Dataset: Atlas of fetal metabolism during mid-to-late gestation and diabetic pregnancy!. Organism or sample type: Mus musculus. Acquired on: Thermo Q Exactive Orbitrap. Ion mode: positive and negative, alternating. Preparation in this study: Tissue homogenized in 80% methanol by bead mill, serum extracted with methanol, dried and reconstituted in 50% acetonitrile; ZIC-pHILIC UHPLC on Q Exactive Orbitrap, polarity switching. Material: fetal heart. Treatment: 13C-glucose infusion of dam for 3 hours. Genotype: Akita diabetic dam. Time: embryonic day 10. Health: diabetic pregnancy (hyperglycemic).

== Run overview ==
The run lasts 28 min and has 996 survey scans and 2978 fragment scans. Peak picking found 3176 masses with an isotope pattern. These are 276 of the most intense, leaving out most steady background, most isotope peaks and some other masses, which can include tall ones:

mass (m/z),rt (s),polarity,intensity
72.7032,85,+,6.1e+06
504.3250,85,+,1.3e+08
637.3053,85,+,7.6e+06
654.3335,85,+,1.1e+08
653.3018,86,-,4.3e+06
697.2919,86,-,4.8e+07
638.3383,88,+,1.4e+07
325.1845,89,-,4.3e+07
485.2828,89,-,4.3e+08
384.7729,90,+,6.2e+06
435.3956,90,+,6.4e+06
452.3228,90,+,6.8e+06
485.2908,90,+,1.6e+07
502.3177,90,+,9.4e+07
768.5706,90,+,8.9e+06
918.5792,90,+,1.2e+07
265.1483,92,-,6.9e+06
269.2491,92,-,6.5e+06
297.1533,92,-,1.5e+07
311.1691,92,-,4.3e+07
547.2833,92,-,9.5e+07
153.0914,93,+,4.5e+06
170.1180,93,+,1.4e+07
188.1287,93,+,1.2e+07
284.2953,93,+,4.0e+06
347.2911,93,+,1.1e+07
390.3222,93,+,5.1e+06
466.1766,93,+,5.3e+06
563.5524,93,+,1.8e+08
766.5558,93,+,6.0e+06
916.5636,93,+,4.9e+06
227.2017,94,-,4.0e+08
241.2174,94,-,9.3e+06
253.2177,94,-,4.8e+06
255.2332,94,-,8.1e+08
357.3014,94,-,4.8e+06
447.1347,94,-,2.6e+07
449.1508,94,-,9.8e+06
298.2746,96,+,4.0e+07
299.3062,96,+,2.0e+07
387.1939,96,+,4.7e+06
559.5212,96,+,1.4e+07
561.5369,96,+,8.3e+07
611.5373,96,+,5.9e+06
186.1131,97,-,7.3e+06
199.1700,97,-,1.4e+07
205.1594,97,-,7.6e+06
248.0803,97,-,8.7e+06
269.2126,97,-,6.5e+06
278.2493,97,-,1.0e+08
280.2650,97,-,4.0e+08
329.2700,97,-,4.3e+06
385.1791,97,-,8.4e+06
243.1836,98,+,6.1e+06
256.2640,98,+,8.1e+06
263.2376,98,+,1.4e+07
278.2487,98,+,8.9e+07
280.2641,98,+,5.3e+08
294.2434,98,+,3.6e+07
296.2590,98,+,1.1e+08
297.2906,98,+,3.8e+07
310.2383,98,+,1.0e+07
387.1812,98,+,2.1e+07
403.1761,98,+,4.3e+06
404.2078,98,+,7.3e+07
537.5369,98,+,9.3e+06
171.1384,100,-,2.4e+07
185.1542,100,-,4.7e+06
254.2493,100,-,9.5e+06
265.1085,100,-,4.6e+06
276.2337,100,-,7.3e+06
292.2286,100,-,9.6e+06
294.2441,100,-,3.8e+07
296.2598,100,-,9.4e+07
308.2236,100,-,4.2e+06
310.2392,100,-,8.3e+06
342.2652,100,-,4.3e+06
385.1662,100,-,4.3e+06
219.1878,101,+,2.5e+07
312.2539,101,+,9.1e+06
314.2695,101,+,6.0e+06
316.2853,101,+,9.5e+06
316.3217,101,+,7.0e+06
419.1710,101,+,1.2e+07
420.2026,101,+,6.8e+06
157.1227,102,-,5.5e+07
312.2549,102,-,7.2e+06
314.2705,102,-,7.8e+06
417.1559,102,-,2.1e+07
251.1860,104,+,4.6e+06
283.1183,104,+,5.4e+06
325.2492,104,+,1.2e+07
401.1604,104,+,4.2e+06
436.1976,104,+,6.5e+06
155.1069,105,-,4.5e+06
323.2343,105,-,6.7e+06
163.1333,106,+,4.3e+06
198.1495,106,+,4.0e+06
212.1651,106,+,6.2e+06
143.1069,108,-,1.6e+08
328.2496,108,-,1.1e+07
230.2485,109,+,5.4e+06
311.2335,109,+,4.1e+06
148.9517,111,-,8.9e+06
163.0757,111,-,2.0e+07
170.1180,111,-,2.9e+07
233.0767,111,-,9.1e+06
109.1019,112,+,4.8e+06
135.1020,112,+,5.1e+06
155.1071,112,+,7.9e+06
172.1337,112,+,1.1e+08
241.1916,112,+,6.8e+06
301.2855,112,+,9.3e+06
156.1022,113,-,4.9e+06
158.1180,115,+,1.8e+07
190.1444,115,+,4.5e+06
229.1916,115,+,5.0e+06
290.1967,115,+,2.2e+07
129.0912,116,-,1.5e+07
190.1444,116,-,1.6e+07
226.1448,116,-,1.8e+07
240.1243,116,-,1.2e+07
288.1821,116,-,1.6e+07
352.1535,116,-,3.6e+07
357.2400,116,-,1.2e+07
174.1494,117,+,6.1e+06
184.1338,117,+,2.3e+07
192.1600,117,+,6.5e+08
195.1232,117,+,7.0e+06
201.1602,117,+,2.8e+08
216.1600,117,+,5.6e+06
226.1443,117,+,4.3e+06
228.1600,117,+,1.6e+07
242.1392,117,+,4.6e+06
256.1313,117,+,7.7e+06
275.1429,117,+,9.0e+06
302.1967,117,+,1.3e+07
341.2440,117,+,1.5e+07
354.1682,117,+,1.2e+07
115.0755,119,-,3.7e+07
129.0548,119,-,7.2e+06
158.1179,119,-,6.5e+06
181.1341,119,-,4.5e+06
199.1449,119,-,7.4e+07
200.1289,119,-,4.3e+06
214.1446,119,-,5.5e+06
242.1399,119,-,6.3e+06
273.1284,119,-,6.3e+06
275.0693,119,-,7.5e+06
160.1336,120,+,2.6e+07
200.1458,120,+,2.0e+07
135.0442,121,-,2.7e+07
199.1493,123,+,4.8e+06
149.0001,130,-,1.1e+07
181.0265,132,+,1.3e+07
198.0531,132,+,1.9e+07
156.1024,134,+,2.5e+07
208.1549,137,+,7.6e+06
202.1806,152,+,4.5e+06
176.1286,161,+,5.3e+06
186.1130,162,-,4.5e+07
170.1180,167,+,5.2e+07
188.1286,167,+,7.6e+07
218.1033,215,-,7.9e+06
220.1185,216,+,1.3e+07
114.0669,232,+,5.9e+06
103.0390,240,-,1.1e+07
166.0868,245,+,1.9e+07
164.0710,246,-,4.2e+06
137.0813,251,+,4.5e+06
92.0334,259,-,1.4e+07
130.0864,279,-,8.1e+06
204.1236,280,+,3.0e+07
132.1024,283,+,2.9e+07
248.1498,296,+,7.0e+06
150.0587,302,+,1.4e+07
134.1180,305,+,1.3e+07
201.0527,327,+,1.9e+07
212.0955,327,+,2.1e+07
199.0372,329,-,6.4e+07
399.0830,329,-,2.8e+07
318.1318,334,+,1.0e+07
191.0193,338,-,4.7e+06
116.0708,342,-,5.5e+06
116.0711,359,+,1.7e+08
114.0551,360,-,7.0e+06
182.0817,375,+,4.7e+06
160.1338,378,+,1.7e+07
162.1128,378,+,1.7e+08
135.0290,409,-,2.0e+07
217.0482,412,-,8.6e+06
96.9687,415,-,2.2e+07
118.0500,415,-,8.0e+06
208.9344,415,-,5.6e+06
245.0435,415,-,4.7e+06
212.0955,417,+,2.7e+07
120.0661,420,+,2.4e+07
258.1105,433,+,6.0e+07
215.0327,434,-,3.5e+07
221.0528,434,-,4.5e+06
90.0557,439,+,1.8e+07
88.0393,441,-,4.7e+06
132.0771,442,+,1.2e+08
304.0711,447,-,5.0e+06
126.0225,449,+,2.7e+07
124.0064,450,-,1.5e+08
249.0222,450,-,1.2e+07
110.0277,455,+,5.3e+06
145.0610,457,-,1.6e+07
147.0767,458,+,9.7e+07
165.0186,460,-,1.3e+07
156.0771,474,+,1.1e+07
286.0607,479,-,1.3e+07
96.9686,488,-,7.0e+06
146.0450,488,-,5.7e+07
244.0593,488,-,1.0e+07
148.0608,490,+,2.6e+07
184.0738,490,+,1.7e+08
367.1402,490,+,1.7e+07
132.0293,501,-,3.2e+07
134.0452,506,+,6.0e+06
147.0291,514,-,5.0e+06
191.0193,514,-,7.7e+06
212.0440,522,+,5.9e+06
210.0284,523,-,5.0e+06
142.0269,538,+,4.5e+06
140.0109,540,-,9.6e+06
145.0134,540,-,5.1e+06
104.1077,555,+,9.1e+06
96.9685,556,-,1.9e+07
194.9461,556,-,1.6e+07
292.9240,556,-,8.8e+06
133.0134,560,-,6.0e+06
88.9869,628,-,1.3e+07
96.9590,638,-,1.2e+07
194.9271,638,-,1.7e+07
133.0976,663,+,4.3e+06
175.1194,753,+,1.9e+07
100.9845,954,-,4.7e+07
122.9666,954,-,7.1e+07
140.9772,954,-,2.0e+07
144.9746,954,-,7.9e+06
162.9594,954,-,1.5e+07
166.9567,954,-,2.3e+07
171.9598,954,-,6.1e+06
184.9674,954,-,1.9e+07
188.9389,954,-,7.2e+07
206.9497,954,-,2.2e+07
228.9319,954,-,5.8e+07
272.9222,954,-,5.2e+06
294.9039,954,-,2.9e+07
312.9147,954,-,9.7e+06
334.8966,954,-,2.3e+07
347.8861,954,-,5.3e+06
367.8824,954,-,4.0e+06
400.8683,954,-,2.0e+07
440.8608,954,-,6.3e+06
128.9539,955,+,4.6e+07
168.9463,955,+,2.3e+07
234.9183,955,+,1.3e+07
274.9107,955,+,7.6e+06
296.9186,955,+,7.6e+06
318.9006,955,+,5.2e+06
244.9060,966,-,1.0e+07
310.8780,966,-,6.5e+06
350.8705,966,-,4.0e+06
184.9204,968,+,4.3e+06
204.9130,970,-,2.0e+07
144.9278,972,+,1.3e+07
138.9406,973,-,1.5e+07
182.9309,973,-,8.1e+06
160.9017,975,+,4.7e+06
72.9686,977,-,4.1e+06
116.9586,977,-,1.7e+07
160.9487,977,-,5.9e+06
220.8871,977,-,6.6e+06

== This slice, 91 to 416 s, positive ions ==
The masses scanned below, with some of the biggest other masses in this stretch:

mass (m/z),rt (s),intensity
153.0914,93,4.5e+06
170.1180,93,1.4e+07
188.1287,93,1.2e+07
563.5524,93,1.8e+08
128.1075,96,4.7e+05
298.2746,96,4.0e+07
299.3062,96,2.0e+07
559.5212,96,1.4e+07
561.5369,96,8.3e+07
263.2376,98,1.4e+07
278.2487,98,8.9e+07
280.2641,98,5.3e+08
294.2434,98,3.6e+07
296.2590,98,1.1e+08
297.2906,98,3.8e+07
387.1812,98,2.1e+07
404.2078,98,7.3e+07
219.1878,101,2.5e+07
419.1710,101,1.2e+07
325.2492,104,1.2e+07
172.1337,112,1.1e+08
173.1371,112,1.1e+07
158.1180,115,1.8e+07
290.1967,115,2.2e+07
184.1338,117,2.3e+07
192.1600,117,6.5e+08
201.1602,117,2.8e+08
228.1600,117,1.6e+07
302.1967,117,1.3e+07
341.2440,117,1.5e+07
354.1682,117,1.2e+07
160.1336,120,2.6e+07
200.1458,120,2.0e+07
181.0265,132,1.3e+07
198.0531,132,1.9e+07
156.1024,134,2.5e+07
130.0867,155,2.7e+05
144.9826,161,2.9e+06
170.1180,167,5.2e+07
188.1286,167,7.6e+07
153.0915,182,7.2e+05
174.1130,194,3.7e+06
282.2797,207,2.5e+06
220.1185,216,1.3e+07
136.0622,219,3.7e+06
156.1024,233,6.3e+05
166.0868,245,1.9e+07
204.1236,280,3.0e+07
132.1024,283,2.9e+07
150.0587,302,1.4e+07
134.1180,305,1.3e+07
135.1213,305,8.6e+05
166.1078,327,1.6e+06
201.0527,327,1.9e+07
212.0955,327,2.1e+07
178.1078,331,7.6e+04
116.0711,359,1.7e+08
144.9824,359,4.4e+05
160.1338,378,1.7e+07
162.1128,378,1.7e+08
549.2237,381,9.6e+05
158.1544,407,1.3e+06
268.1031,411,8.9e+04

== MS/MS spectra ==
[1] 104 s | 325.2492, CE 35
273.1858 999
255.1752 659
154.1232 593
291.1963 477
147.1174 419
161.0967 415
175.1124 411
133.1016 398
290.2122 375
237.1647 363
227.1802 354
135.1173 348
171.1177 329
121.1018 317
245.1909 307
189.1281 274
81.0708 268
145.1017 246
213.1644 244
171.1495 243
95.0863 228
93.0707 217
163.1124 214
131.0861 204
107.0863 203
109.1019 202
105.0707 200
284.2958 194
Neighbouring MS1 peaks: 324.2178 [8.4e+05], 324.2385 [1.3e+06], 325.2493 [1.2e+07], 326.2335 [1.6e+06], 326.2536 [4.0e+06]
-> Tentative composition C18H33N2O3+. The call may need more than this one scan.
Annotated peaks:
- 81.0708: C6H9+
- 93.0707: C7H9+
- 95.0863: C7H11+
- 105.0707: C8H9+
- 107.0863: C8H11+
- 109.1019: C8H13+
- 121.1018: C9H13+
- 131.0861: C10H11+
- 133.1016: C10H13+
- 135.1173: C10H15+
- 145.1017: C11H13+
- 147.1174: C11H15+
- 154.1232: C9H16NO+
- 161.0967: C11H13O+
- 163.1124: C11H15O+
- 171.1177: C13H15+
- 171.1495: C9H19N2O+
- 175.1124: C12H15O+
- 213.1644: C16H21+
- 227.1802: C17H23+
- 245.1909: C17H25O+
- 290.2122: C18H28NO2+ (loss of H2O + NH3)

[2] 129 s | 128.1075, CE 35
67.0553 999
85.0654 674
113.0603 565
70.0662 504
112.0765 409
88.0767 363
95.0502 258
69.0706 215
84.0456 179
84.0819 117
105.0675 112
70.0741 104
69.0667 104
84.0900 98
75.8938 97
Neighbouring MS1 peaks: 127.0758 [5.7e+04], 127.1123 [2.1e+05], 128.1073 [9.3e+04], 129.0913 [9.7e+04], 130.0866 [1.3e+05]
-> Tentative composition C7H14NO+.
Annotated peaks:
- 67.0553: C5H7+ (loss of C2H7NO)
- 69.0706: C5H9+ (loss of C2H5NO)
- 70.0662: C4H8N+ (loss of C3H6O)
- 84.0456: C4H6NO+ (loss of C3H8)
- 84.0819: C5H10N+ (loss of C2H4O)
- 85.0654: C5H9O+ (loss of C2H5N)
- 88.0767: C4H10NO+ (loss of C3H4)
- 112.0765: C6H10NO+ (loss of CH4)

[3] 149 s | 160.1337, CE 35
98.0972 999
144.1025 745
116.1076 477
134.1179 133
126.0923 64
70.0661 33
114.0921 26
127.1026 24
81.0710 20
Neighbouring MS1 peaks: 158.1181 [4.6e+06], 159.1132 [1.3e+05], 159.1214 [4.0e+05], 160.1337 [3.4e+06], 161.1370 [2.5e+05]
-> Ion formula C8H18NO2+; adduct and structure open.
Annotated peaks:
- 98.0972: C6H12N+ (loss of C2H6O2)
- 116.1076: C6H14NO+ (loss of C2H4O)
- 126.0923: C7H12NO+
- 134.1179: C6H16NO2+ (loss of C2H2)
- 144.1025: C7H14NO2+ (loss of CH4)

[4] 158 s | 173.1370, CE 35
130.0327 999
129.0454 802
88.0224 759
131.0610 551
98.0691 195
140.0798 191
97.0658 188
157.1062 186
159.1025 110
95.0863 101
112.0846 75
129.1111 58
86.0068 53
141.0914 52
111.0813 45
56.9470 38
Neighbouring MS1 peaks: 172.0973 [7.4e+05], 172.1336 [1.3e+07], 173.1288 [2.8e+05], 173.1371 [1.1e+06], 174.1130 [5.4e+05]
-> Tentative composition C9H18NO2+. The selected precursor is its M+1 isotope peak.

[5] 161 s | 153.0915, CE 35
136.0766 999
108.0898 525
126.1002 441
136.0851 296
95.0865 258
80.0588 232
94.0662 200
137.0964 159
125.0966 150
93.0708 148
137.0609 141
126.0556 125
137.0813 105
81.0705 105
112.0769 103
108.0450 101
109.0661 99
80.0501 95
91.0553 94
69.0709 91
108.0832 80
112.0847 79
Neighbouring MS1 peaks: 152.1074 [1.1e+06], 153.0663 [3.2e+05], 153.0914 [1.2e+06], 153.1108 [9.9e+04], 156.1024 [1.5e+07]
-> Tentative composition C9H13O2+. Some main peaks are unassigned, so the spectrum may be mixed.

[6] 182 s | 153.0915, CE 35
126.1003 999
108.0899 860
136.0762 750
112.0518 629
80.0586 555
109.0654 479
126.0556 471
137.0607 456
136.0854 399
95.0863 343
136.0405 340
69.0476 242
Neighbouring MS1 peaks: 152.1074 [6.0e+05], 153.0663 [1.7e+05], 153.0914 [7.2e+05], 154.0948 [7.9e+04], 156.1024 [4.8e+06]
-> Tentative composition C9H13O2+. Some main peaks are unassigned, so the spectrum may be mixed.

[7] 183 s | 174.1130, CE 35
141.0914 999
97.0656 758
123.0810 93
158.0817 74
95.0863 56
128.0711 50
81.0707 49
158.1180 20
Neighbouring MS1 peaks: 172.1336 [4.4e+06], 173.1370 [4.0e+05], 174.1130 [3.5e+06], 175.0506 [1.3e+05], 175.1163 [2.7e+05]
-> Ion formula C8H16NO3+; adduct and structure open.

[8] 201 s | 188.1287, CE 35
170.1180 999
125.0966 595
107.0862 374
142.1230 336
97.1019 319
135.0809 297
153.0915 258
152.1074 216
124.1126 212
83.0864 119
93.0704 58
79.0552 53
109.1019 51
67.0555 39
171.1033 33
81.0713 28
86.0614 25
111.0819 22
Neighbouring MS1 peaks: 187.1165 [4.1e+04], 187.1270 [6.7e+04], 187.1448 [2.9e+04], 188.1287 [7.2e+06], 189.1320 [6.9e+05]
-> Tentatively 9-amino-9-oxononanoic acid, NC(=O)CCCCCCCC(=O)O (C9H17NO3, [M+H]+). Class: Fatty Acyls.
Possible structures for C9H17NO3 [M+H]+ (probability):
- 9-amino-9-oxononanoic acid, NC(=O)CCCCCCCC(=O)O: 53%
- 8-amino-7-oxononanoic acid, CC(N)C(=O)CCCCCC(=O)O: 7%
- 8-amino-2-methyl-8-oxooctanoic acid, CC(CCCCCC(N)=O)C(=O)O: 5%
- none of these: 35%
Annotated peaks:
- 79.0552: C6H7+
- 83.0864: C6H11+
- 93.0704: C7H9+
- 97.1019: C7H13+ (loss of C2H5NO3)
- 107.0862: C8H11+
- 109.1019: C8H13+ (loss of CH5NO3)
- 124.1126: C8H14N+ (loss of CH2O2 + H2O)
- 125.0966: C8H13O+ (loss of CH5NO2)
- 135.0809: C9H11O+ (loss of 2 H2O + NH3)
- 142.1230: C8H16NO+ (loss of CH2O2)
- 152.1074: C9H14NO+ (loss of 2 H2O)
- 153.0915: C9H13O2+ (loss of H2O + NH3)
- 170.1180: C9H16NO2+ (loss of H2O)

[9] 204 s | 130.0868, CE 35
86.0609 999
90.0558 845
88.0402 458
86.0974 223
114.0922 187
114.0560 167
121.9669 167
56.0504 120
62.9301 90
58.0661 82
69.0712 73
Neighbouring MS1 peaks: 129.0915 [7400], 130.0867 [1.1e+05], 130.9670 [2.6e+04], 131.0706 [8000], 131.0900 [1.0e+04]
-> Tentative composition C6H12NO2+.
Annotated peaks:
- 56.0504: C3H6N+ (loss of C3H6O2)
- 58.0661: C3H8N+ (loss of C3H4O2)
- 69.0712: C5H9+ (loss of CH3NO2)
- 86.0609: C4H8NO+ (loss of C2H4O)
- 86.0974: C5H12N+ (loss of CO2)
- 88.0402: C3H6NO2+ (loss of C3H6)
- 90.0558: C3H8NO2+ (loss of C3H4)
- 114.0560: C5H8NO2+ (loss of CH4)

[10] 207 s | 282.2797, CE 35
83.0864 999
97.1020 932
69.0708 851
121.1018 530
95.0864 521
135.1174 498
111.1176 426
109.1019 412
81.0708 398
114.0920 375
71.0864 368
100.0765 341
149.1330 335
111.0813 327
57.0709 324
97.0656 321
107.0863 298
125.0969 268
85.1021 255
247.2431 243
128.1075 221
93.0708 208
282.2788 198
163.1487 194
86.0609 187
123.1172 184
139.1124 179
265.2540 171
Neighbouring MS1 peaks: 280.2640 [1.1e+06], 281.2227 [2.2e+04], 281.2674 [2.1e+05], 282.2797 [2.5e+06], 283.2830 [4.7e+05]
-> Ion C18H36NO+, likely [M+H]+ of C18H35NO; structure open. Class: Fatty Acyls.
Annotated peaks:
- 57.0709: C4H9+
- 69.0708: C5H9+
- 71.0864: C5H11+
- 81.0708: C6H9+
- 83.0864: C6H11+
- 85.1021: C6H13+
- 86.0609: C4H8NO+
- 93.0708: C7H9+
- 95.0864: C7H11+
- 97.0656: C6H9O+
- 97.1020: C7H13+
- 100.0765: C5H10NO+
- 107.0863: C8H11+
- 109.1019: C8H13+
- 111.0813: C7H11O+
- 111.1176: C8H15+
- 114.0920: C6H12NO+
- 121.1018: C9H13+
- 123.1172: C9H15+
- 125.0969: C8H13O+
- 128.1075: C7H14NO+
- 135.1174: C10H15+
- 139.1124: C9H15O+
- 149.1330: C11H17+
- 247.2431: C18H31+ (loss of H2O + NH3)
- 265.2540: C18H33O+ (loss of NH3)
- 282.2788: precursor

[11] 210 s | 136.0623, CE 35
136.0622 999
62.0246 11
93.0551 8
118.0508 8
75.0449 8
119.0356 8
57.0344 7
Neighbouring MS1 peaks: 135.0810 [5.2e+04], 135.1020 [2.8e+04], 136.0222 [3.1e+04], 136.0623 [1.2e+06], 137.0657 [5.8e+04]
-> Ion formula C5H6N5+; adduct and structure open.

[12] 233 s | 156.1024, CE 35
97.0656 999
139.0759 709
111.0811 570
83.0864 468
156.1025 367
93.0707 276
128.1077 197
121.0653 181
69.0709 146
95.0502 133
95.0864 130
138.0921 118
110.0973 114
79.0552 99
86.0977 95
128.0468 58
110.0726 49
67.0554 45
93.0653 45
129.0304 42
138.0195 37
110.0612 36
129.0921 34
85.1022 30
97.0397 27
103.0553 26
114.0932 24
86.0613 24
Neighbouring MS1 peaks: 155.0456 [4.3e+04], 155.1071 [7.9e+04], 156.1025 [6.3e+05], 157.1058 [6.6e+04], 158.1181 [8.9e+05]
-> [M+H]+ of C8H13NO2; a weak lead is Bemegride, CCC1(C)CC(=O)NC(=O)C1 or something close to it.
Possible structures for C8H13NO2 [M+H]+ (probability):
- Bemegride, CCC1(C)CC(=O)NC(=O)C1: 29%
- 4-propan-2-ylpiperidine-2,6-dione, CC(C)C1CC(=O)NC(=O)C1: 7%
- 3-ethyl-4-methylpiperidine-2,6-dione, CCC1C(=O)NC(=O)CC1C: 4%
- 4,4-dimethylazepane-2,7-dione, CC1(C)CCC(=O)NC(=O)C1: 3%
- none of these: 57%
Annotated peaks:
- 67.0554: C5H7+ (loss of C3H7NO2)
- 69.0709: C5H9+ (loss of C3H5NO2)
- 79.0552: C6H7+ (loss of C2H7NO2)
- 83.0864: C6H11+ (loss of C2H3NO2)
- 86.0977: C5H12N+ (loss of C3H2O2)
- 93.0707: C7H9+ (loss of CH5NO2)
- 95.0502: C6H7O+ (loss of C2H7NO)
- 95.0864: C7H11+ (loss of CH3NO2)
- 97.0656: C6H9O+ (loss of C2H5NO)
- 110.0973: C7H12N+ (loss of CH2O2)
- 111.0811: C7H11O+ (loss of CH3NO)
- 121.0653: C8H9O+ (loss of H2O + NH3)
- 128.1077: C7H14NO+ (loss of CO)
- 138.0921: C8H12NO+ (loss of H2O)
- 139.0759: C8H11O2+ (loss of NH3)
- 156.1025: precursor

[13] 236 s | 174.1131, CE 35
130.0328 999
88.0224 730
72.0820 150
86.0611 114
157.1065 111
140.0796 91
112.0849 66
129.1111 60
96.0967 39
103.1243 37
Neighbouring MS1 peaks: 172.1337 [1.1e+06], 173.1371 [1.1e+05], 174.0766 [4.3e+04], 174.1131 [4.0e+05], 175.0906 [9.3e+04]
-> Tentative composition C8H16NO3+. Another ion of the same compound would help confirm this. Some main peaks are unassigned, so the spectrum may be mixed.

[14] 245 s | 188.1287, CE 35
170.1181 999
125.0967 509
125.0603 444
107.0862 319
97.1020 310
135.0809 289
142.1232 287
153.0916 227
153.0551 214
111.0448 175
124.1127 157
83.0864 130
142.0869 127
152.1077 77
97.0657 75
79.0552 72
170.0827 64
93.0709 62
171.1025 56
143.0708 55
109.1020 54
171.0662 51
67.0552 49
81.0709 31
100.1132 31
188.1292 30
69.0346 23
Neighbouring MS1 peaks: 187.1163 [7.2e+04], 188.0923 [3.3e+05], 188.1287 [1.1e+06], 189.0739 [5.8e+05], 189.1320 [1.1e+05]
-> Tentatively 9-amino-9-oxononanoic acid, NC(=O)CCCCCCCC(=O)O (C9H17NO3, [M+H]+).
Possible structures for C9H17NO3 [M+H]+ (probability):
- 9-amino-9-oxononanoic acid, NC(=O)CCCCCCCC(=O)O: 51%
- 8-amino-7-oxononanoic acid, CC(N)C(=O)CCCCCC(=O)O: 7%
- 8-amino-2-methyl-8-oxooctanoic acid, CC(CCCCCC(N)=O)C(=O)O: 5%
- none of these: 37%
Annotated peaks:
- 67.0552: C5H7+
- 79.0552: C6H7+
- 83.0864: C6H11+
- 93.0709: C7H9+
- 97.0657: C6H9O+ (loss of C3H9NO2)
- 97.1020: C7H13+ (loss of C2H5NO3)
- 107.0862: C8H11+
- 109.1020: C8H13+ (loss of CH5NO3)
- 111.0448: C6H7O2+
- 124.1127: C8H14N+ (loss of CH2O2 + H2O)
- 125.0603: C7H9O2+
- 125.0967: C8H13O+ (loss of CH5NO2)
- 135.0809: C9H11O+ (loss of 2 H2O + NH3)
- 142.0869: C7H12NO2+ (loss of C2H6O)
- 142.1232: C8H16NO+ (loss of CH2O2)
- 143.0708: C7H11O3+ (loss of C2H7N)
- 152.1077: C9H14NO+ (loss of 2 H2O)
- 153.0916: C9H13O2+ (loss of H2O + NH3)
- 170.1181: C9H16NO2+ (loss of H2O)
- 171.1025: C9H15O3+ (loss of NH3)
- 188.1292: precursor

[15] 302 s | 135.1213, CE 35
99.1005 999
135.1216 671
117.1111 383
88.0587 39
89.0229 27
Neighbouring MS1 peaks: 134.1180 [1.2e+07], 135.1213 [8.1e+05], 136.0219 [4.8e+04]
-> Ion formula C6H16NO2+; adduct and structure open. The selected precursor is its M+1 isotope peak.

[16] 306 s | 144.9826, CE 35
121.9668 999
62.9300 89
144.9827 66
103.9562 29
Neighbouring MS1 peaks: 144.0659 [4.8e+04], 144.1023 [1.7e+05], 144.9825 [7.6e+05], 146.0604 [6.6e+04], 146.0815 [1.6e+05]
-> Reads as inorganic or metal-containing ion.

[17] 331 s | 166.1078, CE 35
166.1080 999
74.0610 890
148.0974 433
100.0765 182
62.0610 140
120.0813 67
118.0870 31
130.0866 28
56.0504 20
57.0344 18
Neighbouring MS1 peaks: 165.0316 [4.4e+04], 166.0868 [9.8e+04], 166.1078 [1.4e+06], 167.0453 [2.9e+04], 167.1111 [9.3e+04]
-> Tentatively 2-(2-hydroxyethylamino)-2-(hydroxymethyl)propane-1,3-diol, OCCNC(CO)(CO)CO (C6H15NO4, [M+H]+). Class: Organonitrogen compounds.
Possible structures for C6H15NO4 [M+H]+ (probability):
- 2-(2-hydroxyethylamino)-2-(hydroxymethyl)propane-1,3-diol, OCCNC(CO)(CO)CO: 58%
- none of these: 42%
Annotated peaks:
- 62.0610: C2H8NO+
- 74.0610: C3H8NO+ (loss of C3H8O3)
- 100.0765: C5H10NO+
- 148.0974: C6H14NO3+ (loss of H2O)
- 166.1080: precursor

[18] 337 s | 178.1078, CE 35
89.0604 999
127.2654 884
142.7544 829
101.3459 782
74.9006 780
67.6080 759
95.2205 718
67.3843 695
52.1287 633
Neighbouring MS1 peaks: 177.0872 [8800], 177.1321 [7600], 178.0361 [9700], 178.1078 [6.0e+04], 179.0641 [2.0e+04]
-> Ion formula C7H16NO4+; adduct and structure open. Another ion of the same compound would help confirm this. Some main peaks are unassigned, so the spectrum may be mixed.

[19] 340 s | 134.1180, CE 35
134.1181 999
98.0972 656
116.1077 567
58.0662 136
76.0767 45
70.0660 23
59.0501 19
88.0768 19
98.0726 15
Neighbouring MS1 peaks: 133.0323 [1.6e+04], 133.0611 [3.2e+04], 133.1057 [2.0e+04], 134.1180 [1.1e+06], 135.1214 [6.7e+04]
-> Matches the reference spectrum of Diisopropanolamine. Formula C6H15NO2, ion [M+H]+, structure CC(O)CNCC(C)O.
Annotated peaks:
- 58.0662: C3H8N+ (loss of C3H8O2)
- 59.0501: C3H7O+ (loss of C3H9NO)
- 70.0660: C4H8N+
- 98.0972: C6H12N+ (loss of 2 H2O)
- 116.1077: C6H14NO+ (loss of H2O)
- 134.1181: precursor

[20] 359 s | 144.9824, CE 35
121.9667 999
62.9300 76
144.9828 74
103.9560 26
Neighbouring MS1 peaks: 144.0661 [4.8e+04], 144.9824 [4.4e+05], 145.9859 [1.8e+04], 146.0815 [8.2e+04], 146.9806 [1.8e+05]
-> Reads as inorganic or metal-containing ion.

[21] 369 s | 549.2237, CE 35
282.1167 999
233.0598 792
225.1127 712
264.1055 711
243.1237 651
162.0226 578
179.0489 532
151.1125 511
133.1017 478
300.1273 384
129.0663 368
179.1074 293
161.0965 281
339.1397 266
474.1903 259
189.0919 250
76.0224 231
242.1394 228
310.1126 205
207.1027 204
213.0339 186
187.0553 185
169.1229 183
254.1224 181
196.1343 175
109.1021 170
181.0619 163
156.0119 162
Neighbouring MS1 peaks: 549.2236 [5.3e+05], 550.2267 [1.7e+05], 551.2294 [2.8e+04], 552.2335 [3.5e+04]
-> By mass alone: 151.1125 C10H15O+, 133.1017 C10H13+, 129.0663 C5H9N2O2+, 109.1021 C8H13+. No confident formula. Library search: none.

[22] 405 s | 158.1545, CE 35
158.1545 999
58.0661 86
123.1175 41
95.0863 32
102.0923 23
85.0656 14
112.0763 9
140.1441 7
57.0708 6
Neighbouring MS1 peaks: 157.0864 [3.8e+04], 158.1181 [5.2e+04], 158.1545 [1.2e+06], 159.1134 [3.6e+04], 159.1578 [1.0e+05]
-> [M+H]+ of C9H19NO, probably 2,2,6,6-Tetramethyl-4-piperidinol, CC1(C)CC(O)CC(C)(C)N1.
Possible structures for C9H19NO [M+H]+ (probability):
- 2,2,6,6-Tetramethyl-4-piperidinol, CC1(C)CC(O)CC(C)(C)N1: 75%
- none of these: 25%
Annotated peaks:
- 57.0708: C4H9+
- 58.0661: C3H8N+
- 85.0656: C5H9O+ (loss of C4H11N)
- 95.0863: C7H11+
- 102.0923: C5H12NO+ (loss of C4H8)
- 123.1175: C9H15+ (loss of H2O + NH3)
- 140.1441: C9H18N+ (loss of H2O)
- 158.1545: precursor

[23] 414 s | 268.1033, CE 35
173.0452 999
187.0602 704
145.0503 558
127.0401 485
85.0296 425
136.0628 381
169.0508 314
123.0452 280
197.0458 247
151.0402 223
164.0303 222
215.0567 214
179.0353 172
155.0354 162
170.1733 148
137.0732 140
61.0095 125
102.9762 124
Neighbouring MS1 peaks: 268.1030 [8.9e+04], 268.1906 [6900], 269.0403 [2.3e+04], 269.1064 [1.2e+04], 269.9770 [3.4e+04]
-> Tentative composition C9H18NO8+.
Annotated peaks:
- 85.0296: C4H5O2+
- 123.0452: C7H7O2+
- 127.0401: C6H7O3+
- 145.0503: C6H9O4+
- 151.0402: C8H7O3+
- 155.0354: C7H7O4+
- 169.0508: C8H9O4+
- 173.0452: C7H9O5+
- 179.0353: C9H7O4+
- 187.0602: C8H11O5+
- 197.0458: C9H9O5+
- 215.0567: C9H11O6+ (loss of 2 H2O + NH3)

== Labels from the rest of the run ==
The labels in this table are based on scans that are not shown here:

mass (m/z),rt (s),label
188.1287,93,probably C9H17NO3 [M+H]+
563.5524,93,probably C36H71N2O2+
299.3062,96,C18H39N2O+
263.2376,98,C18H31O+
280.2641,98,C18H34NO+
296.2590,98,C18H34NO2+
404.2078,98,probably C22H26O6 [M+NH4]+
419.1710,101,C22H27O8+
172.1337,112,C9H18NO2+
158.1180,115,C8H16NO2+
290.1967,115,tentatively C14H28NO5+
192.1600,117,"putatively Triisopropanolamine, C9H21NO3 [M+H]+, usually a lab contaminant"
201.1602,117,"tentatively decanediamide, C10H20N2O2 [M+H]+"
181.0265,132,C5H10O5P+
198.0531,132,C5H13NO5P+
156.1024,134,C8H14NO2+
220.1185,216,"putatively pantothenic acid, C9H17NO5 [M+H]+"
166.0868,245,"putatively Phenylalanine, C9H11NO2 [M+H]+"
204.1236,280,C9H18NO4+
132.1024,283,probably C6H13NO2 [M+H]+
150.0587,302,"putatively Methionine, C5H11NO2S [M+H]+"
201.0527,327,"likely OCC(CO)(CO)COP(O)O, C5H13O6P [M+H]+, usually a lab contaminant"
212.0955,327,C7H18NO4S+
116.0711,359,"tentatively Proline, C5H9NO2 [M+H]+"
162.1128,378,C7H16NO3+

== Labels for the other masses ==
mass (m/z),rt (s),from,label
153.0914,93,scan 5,tentatively C9H13O2+ (the spectrum may be mixed)
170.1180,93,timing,probably [M+H-H2O]+ of the molecule that gives 188.1287 (C9H17NO3)
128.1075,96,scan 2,tentatively C7H14NO+
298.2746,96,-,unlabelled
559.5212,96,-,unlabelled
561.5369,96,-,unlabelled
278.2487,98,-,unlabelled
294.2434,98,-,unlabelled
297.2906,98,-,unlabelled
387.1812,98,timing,probably [M+H]+ of the molecule that gives 404.2078 (C22H26O6)
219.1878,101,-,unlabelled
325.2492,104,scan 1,tentatively C18H33N2O3+
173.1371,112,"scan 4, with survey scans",probably an isotope peak of 172.1337
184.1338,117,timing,probably [M+H-NH3]+ of the molecule that gives 201.1602 (tentatively decanediamide)
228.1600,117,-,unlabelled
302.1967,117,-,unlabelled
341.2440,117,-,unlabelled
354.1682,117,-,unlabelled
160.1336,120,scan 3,C8H18NO2+
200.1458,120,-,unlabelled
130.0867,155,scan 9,tentatively C6H12NO2+
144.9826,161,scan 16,probably an inorganic or metal-containing ion
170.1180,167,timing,probably [M+H-H2O]+ of the molecule that gives 188.1286 (tentatively 9-amino-9-oxononanoic acid)
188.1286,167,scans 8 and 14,"tentatively 9-amino-9-oxononanoic acid, C9H17NO3 [M+H]+"
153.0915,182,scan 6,tentatively C9H13O2+ (the spectrum may be mixed)
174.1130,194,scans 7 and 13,probably C8H16NO3+
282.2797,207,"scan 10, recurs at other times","probably C18H35NO [M+H]+ (perhaps background, or a peak's tail)"
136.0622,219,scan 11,probably C5H6N5+
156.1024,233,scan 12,"tentatively Bemegride or an isomer, C8H13NO2 [M+H]+"
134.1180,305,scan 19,"putatively Diisopropanolamine, C6H15NO2 [M+H]+, usually a lab contaminant"
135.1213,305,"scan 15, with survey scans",probably an isotope peak of 134.1180
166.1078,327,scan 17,"tentatively 2-(2-hydroxyethylamino)-2-(hydroxymethyl)propane-1,3-diol, C6H15NO4 [M+H]+"
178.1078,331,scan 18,probably C7H16NO4+ (the spectrum may be mixed)
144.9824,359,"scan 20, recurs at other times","probably an inorganic or metal-containing ion (perhaps background, or a peak's tail)"
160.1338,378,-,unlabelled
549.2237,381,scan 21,unlabelled
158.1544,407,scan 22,"likely 2,2,6,6-Tetramethyl-4-piperidinol, C9H19NO [M+H]+, usually a lab contaminant"
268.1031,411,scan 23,tentatively C9H18NO8+

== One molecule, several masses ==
- At 93 s, 2 masses probably come from one molecule, C9H17NO3: 188.1287 [M+H]+ and 170.1180 [M+H-H2O]+.
- At 98 s, 2 masses probably come from one molecule, C22H26O6: 404.2078 [M+NH4]+ and 387.1812 [M+H]+.
- At 117 s, 2 masses probably come from one molecule, tentatively decanediamide (C10H20N2O2): 201.1602 [M+H]+ and 184.1338 [M+H-NH3]+.
- At 167 s, 2 masses probably come from one molecule, tentatively 9-amino-9-oxononanoic acid (C9H17NO3): 188.1286 [M+H]+ and 170.1180 [M+H-H2O]+.